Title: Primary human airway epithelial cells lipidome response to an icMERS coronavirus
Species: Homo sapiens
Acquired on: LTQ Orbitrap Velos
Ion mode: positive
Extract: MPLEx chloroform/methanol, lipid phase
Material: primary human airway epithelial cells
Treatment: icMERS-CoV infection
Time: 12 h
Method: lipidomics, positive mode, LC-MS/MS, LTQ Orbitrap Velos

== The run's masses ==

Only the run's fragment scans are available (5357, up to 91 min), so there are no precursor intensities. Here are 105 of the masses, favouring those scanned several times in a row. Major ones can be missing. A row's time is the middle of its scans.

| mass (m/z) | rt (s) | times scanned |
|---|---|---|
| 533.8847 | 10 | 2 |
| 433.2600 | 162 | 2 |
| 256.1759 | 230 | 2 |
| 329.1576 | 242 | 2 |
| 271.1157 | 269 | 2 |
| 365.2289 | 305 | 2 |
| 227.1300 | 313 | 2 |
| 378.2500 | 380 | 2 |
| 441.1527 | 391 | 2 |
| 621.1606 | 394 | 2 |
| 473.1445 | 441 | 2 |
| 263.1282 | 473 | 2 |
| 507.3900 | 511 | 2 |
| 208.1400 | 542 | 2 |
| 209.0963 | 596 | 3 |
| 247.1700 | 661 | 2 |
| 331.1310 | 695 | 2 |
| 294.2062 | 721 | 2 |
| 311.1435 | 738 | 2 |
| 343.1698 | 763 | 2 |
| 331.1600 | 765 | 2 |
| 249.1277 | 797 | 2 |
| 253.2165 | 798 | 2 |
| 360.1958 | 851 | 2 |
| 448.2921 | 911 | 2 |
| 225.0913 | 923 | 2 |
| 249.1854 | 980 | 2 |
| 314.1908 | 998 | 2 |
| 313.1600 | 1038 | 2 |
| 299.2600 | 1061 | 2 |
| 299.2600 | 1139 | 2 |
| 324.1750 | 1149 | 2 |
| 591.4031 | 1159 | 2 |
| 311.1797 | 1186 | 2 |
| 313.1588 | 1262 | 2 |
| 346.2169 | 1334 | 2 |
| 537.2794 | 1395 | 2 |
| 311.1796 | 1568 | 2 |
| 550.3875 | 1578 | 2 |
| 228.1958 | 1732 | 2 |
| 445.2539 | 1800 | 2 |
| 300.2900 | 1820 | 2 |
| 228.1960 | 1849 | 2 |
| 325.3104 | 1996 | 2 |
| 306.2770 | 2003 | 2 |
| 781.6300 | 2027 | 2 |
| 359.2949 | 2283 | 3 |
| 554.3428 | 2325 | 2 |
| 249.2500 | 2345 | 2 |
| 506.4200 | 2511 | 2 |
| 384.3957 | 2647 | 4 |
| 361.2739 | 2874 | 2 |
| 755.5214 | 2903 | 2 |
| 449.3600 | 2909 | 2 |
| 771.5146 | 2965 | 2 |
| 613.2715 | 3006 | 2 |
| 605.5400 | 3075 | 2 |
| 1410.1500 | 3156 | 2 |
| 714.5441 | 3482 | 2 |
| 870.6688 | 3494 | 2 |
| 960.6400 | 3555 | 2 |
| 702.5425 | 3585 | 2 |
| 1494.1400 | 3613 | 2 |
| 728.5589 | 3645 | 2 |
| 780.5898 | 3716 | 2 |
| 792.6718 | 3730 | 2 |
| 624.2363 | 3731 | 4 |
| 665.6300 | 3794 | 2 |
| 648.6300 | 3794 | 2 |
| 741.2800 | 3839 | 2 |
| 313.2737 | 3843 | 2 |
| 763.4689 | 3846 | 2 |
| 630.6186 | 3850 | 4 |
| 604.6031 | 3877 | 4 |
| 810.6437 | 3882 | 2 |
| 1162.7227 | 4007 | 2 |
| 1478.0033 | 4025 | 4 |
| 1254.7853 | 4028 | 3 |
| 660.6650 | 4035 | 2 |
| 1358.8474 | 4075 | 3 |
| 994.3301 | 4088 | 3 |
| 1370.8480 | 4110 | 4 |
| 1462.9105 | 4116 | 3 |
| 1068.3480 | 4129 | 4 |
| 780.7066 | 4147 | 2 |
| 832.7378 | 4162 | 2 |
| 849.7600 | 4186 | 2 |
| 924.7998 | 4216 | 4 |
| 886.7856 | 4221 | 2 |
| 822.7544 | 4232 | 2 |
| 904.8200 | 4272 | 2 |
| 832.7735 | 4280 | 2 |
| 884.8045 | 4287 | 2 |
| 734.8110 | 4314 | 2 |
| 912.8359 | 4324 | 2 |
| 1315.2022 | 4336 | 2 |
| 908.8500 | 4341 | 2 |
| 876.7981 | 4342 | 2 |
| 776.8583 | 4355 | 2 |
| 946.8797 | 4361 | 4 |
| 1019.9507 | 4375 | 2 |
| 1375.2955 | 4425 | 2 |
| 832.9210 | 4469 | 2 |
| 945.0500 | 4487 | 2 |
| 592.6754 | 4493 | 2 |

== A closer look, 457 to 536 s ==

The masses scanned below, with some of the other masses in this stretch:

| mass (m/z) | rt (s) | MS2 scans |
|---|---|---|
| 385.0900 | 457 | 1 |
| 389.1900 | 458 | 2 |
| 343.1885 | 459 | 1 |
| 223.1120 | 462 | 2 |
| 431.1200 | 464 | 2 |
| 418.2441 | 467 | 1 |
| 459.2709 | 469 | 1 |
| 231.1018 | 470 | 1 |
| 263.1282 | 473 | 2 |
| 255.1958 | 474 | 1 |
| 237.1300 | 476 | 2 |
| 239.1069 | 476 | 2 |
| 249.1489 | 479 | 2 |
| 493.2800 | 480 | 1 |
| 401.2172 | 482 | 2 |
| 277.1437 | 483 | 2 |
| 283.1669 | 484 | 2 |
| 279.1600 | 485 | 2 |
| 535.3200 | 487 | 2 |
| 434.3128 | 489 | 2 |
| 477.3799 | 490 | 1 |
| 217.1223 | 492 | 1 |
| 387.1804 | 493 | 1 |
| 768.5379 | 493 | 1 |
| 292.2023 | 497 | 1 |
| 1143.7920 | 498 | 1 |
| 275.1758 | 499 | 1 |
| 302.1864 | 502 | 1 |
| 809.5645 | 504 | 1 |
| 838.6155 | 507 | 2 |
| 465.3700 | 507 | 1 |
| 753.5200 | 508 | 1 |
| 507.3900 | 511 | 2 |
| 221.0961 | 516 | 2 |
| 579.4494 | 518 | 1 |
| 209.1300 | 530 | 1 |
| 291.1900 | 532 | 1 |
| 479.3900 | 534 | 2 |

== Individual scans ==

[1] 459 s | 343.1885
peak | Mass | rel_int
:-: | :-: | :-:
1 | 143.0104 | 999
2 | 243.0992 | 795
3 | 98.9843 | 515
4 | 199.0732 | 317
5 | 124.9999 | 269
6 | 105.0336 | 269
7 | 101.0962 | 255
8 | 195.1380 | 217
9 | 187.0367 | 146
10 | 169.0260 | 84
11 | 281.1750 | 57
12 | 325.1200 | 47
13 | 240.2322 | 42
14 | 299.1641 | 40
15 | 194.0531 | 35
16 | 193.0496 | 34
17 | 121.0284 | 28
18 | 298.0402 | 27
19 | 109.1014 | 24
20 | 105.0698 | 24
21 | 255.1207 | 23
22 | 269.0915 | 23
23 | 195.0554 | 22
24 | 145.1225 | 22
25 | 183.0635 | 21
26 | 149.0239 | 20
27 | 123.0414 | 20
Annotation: Tentatively bis(2-butoxyethyl) 2-hydroxyethyl phosphate, CCCCOCCOP(=O)(OCCO)OCCOCCCC (C14H31O7P, [M+H]+). (p = 0.60).
Ranked candidates for C14H31O7P [M+H]+: bis(2-butoxyethyl) 2-hydroxyethyl phosphate, CCCCOCCOP(=O)(OCCO)OCCOCCCC, p=0.60 | CCCCOCCOCCOP(=O)(O)OCCOCCCC (in silico), p=0.05 | not listed, p=0.35
Fragment ions: m/z 98.9843 H4O4P+ | m/z 101.0962 C6H13O+ | m/z 105.0336 C7H5O+ | m/z 124.9999 C2H6O4P+ | m/z 143.0104 C2H8O5P+ | m/z 169.0260 C4H10O5P+ | m/z 187.0367 C4H12O6P+ | m/z 195.1380 C12H19O2+ | m/z 199.0732 C6H16O5P+ | m/z 243.0992 C8H20O6P+

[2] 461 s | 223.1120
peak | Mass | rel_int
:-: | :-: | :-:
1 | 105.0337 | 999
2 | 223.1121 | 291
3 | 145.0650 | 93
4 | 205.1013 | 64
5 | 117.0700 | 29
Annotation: Likely formula C16H14O ([M+H]+, ion C16H15O+). (p = 0.88).
Fragment ions: m/z 105.0337 C7H5O+ | m/z 145.0650 C10H9O+ (loss of C6H6) | m/z 205.1013 C16H13+ (loss of H2O) | m/z 223.1121 C16H15O+ (precursor)

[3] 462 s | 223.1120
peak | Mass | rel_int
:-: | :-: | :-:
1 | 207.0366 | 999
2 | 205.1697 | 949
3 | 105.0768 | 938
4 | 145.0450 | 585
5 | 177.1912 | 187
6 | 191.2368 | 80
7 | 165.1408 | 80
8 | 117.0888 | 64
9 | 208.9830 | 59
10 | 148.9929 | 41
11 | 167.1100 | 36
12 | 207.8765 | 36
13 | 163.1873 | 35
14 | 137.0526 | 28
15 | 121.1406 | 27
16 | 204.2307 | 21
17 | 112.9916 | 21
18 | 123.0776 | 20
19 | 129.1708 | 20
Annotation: Composition C16H15O+; not identified further. A better scan would help confirm this. Much of the strong signal is not assigned to this ion.

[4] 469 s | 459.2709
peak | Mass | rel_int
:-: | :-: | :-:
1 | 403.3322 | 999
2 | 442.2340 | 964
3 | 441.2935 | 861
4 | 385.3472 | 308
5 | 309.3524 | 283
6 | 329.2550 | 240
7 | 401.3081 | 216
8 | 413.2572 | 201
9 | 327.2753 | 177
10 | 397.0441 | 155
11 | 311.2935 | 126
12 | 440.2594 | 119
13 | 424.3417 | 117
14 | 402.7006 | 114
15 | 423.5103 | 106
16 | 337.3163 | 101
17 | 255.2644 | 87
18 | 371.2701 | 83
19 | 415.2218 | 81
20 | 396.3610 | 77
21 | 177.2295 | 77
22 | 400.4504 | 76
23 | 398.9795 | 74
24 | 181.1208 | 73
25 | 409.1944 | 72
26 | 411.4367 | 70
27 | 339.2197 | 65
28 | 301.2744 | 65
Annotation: Composition C22H39N2O8+; not identified further. This ion alone may not settle the call. Much of the strong signal is not assigned to this ion.

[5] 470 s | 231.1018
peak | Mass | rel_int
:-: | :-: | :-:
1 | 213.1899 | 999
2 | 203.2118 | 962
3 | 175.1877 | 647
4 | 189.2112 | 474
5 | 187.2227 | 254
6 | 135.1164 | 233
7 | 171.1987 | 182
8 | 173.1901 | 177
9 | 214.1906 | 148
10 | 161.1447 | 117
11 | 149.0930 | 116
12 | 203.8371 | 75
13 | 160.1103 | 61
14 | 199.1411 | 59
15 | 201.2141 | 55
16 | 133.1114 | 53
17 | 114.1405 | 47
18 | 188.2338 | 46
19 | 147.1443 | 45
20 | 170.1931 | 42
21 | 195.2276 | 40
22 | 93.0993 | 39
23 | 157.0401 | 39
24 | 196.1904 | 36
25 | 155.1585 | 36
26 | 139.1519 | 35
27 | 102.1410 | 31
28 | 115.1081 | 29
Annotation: Composition C14H15O3+; not identified further. A better scan would help confirm this. Much of the strong signal is not assigned to this ion.

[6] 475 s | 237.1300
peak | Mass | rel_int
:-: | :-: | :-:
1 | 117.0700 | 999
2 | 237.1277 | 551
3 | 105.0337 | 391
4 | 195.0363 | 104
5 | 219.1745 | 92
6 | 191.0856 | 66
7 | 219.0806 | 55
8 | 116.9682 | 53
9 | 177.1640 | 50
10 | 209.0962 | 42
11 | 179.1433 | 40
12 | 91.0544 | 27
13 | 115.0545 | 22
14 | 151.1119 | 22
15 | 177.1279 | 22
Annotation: Candidate ion formulas, none certain: C14H21OS+, score 0.51. Under C14H21OS+: assigned product ions: 177.1640 C13H21+, 117.0700 C9H9+, 105.0337 C7H5O+. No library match.

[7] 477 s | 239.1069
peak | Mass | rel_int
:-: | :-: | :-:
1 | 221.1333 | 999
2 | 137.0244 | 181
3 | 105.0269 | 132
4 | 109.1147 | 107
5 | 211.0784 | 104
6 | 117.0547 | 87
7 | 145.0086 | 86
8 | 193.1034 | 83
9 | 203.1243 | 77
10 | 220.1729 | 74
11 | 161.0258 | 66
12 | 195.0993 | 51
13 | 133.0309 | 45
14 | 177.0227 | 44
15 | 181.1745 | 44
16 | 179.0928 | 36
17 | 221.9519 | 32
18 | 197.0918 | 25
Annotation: Composition C16H15O2+; not identified further. A better scan would help confirm this. Much of the strong signal is not assigned to this ion.

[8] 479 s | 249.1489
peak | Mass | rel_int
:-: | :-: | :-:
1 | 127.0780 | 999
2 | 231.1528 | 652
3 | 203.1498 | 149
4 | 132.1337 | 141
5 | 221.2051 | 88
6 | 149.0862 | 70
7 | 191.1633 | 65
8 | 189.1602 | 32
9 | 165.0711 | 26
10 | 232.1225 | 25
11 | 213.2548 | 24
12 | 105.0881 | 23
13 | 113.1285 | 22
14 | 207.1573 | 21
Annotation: Composition C15H21O3+; not identified further. A better scan would help confirm this. Much of the strong signal is not assigned to this ion.

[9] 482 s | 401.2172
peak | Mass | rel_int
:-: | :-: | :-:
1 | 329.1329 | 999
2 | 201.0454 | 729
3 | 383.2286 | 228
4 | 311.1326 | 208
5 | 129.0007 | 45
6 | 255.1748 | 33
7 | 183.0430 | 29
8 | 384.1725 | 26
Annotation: Composition C20H33O8+; not identified further. A better scan would help confirm this. Much of the strong signal is not assigned to this ion.

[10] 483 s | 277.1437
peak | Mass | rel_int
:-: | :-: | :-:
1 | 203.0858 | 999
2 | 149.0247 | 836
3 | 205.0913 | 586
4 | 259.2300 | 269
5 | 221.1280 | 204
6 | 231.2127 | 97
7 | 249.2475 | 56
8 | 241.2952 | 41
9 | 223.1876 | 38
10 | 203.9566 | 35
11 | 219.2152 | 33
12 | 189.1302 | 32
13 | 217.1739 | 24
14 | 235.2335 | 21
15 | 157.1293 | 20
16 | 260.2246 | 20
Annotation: Composition C16H21O4+; not identified further. A better scan would help confirm this.

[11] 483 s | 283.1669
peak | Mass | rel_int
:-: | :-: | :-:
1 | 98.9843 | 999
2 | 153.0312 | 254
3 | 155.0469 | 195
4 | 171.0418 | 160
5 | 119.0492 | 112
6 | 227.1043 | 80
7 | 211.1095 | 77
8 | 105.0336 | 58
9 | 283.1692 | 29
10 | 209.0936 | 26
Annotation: Candidate ion formulas, none certain: C12H28O5P+, score 0.76; C17H24NaO2+, score 0.11. If right, neutral C12H27O5P, [M+H]+. Under C12H28O5P+: assigned product ions: 227.1043 C8H20O5P+, 211.1095 C8H20O4P+, 171.0418 C4H12O5P+, 155.0469 C4H12O4P+, 153.0312 C4H10O4P+, 119.0492 C8H7O+, 105.0336 C7H5O+, 98.9843 H4O4P+. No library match.

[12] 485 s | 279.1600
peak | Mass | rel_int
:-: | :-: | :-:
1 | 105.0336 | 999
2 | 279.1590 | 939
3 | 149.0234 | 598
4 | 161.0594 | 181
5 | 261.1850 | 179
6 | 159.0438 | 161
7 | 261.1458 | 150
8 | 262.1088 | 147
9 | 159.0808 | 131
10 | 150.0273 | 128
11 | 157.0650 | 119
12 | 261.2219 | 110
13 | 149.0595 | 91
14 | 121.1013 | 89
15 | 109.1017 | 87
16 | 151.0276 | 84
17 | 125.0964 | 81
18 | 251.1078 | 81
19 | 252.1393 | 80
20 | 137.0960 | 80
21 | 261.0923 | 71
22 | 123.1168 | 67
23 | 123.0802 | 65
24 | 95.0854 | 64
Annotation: Likely formula C16H22O4 ([M+H]+, ion C16H23O4+). (p = 0.77).
Fragment ions: m/z 95.0854 C7H11+ | m/z 105.0336 C7H5O+ | m/z 109.1017 C8H13+ | m/z 121.1013 C9H13+ | m/z 123.0802 C8H11O+ | m/z 123.1168 C9H15+ | m/z 125.0964 C8H13O+ | m/z 137.0960 C9H13O+ | m/z 149.0234 C8H5O3+ | m/z 149.0595 C9H9O2+ | m/z 159.0808 C11H11O+ | m/z 161.0594 C10H9O2+ | m/z 279.1590 C16H23O4+ (precursor)

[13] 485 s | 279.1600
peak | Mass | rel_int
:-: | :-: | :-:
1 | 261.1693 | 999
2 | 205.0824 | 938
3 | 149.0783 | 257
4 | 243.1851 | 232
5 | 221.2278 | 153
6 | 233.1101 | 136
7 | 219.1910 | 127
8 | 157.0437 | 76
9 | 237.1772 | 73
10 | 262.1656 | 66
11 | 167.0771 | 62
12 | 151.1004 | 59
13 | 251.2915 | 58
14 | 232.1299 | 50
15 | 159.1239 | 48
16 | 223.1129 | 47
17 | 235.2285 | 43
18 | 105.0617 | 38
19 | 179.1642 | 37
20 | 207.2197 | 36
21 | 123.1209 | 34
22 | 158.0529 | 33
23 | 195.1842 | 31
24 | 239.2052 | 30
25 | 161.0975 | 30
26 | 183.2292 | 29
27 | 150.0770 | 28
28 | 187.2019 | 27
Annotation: Composition C16H23O4+; not identified further. A better scan would help confirm this. Much of the strong signal is not assigned to this ion.

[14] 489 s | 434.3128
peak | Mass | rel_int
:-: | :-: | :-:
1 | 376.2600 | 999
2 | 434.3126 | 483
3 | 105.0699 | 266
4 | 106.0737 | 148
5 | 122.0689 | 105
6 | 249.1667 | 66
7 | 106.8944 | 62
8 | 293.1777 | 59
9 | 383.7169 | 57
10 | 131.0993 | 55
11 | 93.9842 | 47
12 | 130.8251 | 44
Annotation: Small ions: 105.0699 C8H9+. No confident formula. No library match.

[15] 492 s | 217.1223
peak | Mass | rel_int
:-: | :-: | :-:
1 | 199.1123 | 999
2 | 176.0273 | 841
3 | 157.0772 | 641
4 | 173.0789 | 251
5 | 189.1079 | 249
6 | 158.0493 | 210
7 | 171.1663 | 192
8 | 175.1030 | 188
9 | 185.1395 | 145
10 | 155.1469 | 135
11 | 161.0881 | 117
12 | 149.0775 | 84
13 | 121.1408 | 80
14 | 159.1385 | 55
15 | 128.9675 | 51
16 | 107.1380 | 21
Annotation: Ion formula probably C14H17O2+. Much of the strong signal is not assigned to this ion.

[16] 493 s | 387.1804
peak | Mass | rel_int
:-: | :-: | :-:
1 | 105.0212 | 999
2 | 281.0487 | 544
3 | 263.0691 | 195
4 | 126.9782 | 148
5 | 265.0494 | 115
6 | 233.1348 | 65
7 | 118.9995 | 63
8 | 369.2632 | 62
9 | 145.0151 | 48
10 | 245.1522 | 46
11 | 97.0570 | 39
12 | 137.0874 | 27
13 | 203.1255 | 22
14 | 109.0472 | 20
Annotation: Ion formula probably C22H27O6+. This ion alone may not settle the call. Much of the strong signal is not assigned to this ion.

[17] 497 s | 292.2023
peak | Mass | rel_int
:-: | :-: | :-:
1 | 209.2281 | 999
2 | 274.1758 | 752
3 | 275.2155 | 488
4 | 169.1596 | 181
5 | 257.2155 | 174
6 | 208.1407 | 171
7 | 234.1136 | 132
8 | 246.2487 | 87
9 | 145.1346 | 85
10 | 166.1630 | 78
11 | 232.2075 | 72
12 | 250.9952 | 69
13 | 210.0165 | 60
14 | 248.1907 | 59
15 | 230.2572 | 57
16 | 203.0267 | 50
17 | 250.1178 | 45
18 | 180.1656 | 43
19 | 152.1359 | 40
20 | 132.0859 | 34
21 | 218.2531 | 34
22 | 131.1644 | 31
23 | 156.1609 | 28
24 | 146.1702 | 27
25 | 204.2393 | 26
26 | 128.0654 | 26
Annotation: Small ions: 169.1596 C11H21O+, 145.1346 C7H17N2O+. No confident formula. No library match.

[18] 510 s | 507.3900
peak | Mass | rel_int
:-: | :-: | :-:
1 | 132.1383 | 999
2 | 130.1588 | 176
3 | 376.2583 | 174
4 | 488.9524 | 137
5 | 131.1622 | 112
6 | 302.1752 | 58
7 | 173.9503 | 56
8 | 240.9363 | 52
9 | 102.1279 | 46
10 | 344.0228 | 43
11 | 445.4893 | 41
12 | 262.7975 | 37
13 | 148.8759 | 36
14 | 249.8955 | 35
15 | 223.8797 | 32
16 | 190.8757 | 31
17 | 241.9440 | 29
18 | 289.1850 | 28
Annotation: Small ions: 132.1383 C7H18NO+, 130.1588 C8H20N+. No confident formula. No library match.

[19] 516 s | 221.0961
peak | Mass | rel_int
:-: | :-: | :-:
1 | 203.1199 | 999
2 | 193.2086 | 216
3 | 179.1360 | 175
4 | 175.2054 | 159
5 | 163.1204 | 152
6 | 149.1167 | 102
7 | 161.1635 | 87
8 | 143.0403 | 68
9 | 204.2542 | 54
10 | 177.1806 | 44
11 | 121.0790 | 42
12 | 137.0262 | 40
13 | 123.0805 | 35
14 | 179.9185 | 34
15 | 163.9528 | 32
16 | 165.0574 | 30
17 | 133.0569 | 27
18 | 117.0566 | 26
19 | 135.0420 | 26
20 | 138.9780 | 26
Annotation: Composition C16H13O+; not identified further. A better scan would help confirm this. Much of the strong signal is not assigned to this ion.

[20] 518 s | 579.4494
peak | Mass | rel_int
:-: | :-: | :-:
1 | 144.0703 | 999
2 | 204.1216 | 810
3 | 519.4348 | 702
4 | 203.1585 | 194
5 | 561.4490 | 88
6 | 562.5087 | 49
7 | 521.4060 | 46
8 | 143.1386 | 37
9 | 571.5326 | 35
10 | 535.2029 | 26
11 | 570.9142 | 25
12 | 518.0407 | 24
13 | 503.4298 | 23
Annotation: Ion formula probably C30H64N2O6P+.

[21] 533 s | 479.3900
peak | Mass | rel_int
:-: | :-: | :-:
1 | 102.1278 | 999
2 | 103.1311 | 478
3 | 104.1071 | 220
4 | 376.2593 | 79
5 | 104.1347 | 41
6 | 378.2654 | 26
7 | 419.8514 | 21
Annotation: Small ions: 104.1071 C5H14NO+, 102.1278 C6H16N+. No confident formula. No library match.

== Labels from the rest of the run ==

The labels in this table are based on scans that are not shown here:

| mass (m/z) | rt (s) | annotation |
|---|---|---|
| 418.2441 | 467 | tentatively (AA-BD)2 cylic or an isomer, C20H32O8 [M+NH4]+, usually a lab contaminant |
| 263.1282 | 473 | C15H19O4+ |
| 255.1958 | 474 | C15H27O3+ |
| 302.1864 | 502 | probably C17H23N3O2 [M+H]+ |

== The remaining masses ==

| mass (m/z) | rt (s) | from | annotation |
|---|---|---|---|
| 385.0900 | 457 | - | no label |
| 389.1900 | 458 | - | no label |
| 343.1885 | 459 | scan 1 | tentatively bis(2-butoxyethyl) 2-hydroxyethyl phosphate, C14H31O7P [M+H]+, usually a lab contaminant |
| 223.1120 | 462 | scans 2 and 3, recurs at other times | probably C16H14O [M+H]+ (perhaps background, or a peak's tail) |
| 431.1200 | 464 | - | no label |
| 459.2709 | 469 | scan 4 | probably C22H39N2O8+ (the spectrum may be mixed) |
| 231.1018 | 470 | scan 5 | probably C14H15O3+ (the spectrum may be mixed) |
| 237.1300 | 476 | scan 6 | no label |
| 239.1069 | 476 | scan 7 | probably C16H15O2+ (the spectrum may be mixed) |
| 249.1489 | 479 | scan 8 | probably C15H21O3+ (the spectrum may be mixed) |
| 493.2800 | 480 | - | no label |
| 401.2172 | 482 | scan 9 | probably C20H33O8+ (the spectrum may be mixed) |
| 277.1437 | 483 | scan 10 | probably C16H21O4+ |
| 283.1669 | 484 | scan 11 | no label |
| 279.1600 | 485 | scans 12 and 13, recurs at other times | probably C16H22O4 [M+H]+ (perhaps background, or a peak's tail) |
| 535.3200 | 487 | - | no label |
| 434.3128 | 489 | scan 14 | no label |
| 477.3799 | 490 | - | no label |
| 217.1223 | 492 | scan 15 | tentatively C14H17O2+ (the spectrum may be mixed) |
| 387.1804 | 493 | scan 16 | tentatively C22H27O6+ (the spectrum may be mixed) |
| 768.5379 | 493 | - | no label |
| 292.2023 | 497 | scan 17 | no label |
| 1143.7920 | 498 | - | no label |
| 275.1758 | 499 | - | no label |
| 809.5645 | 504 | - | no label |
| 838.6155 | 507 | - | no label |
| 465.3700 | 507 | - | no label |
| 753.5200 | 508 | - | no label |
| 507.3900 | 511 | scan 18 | no label |
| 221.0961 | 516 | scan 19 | probably C16H13O+ (the spectrum may be mixed) |
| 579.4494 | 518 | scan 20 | tentatively C30H64N2O6P+ |
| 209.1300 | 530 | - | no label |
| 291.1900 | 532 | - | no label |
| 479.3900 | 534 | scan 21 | no label |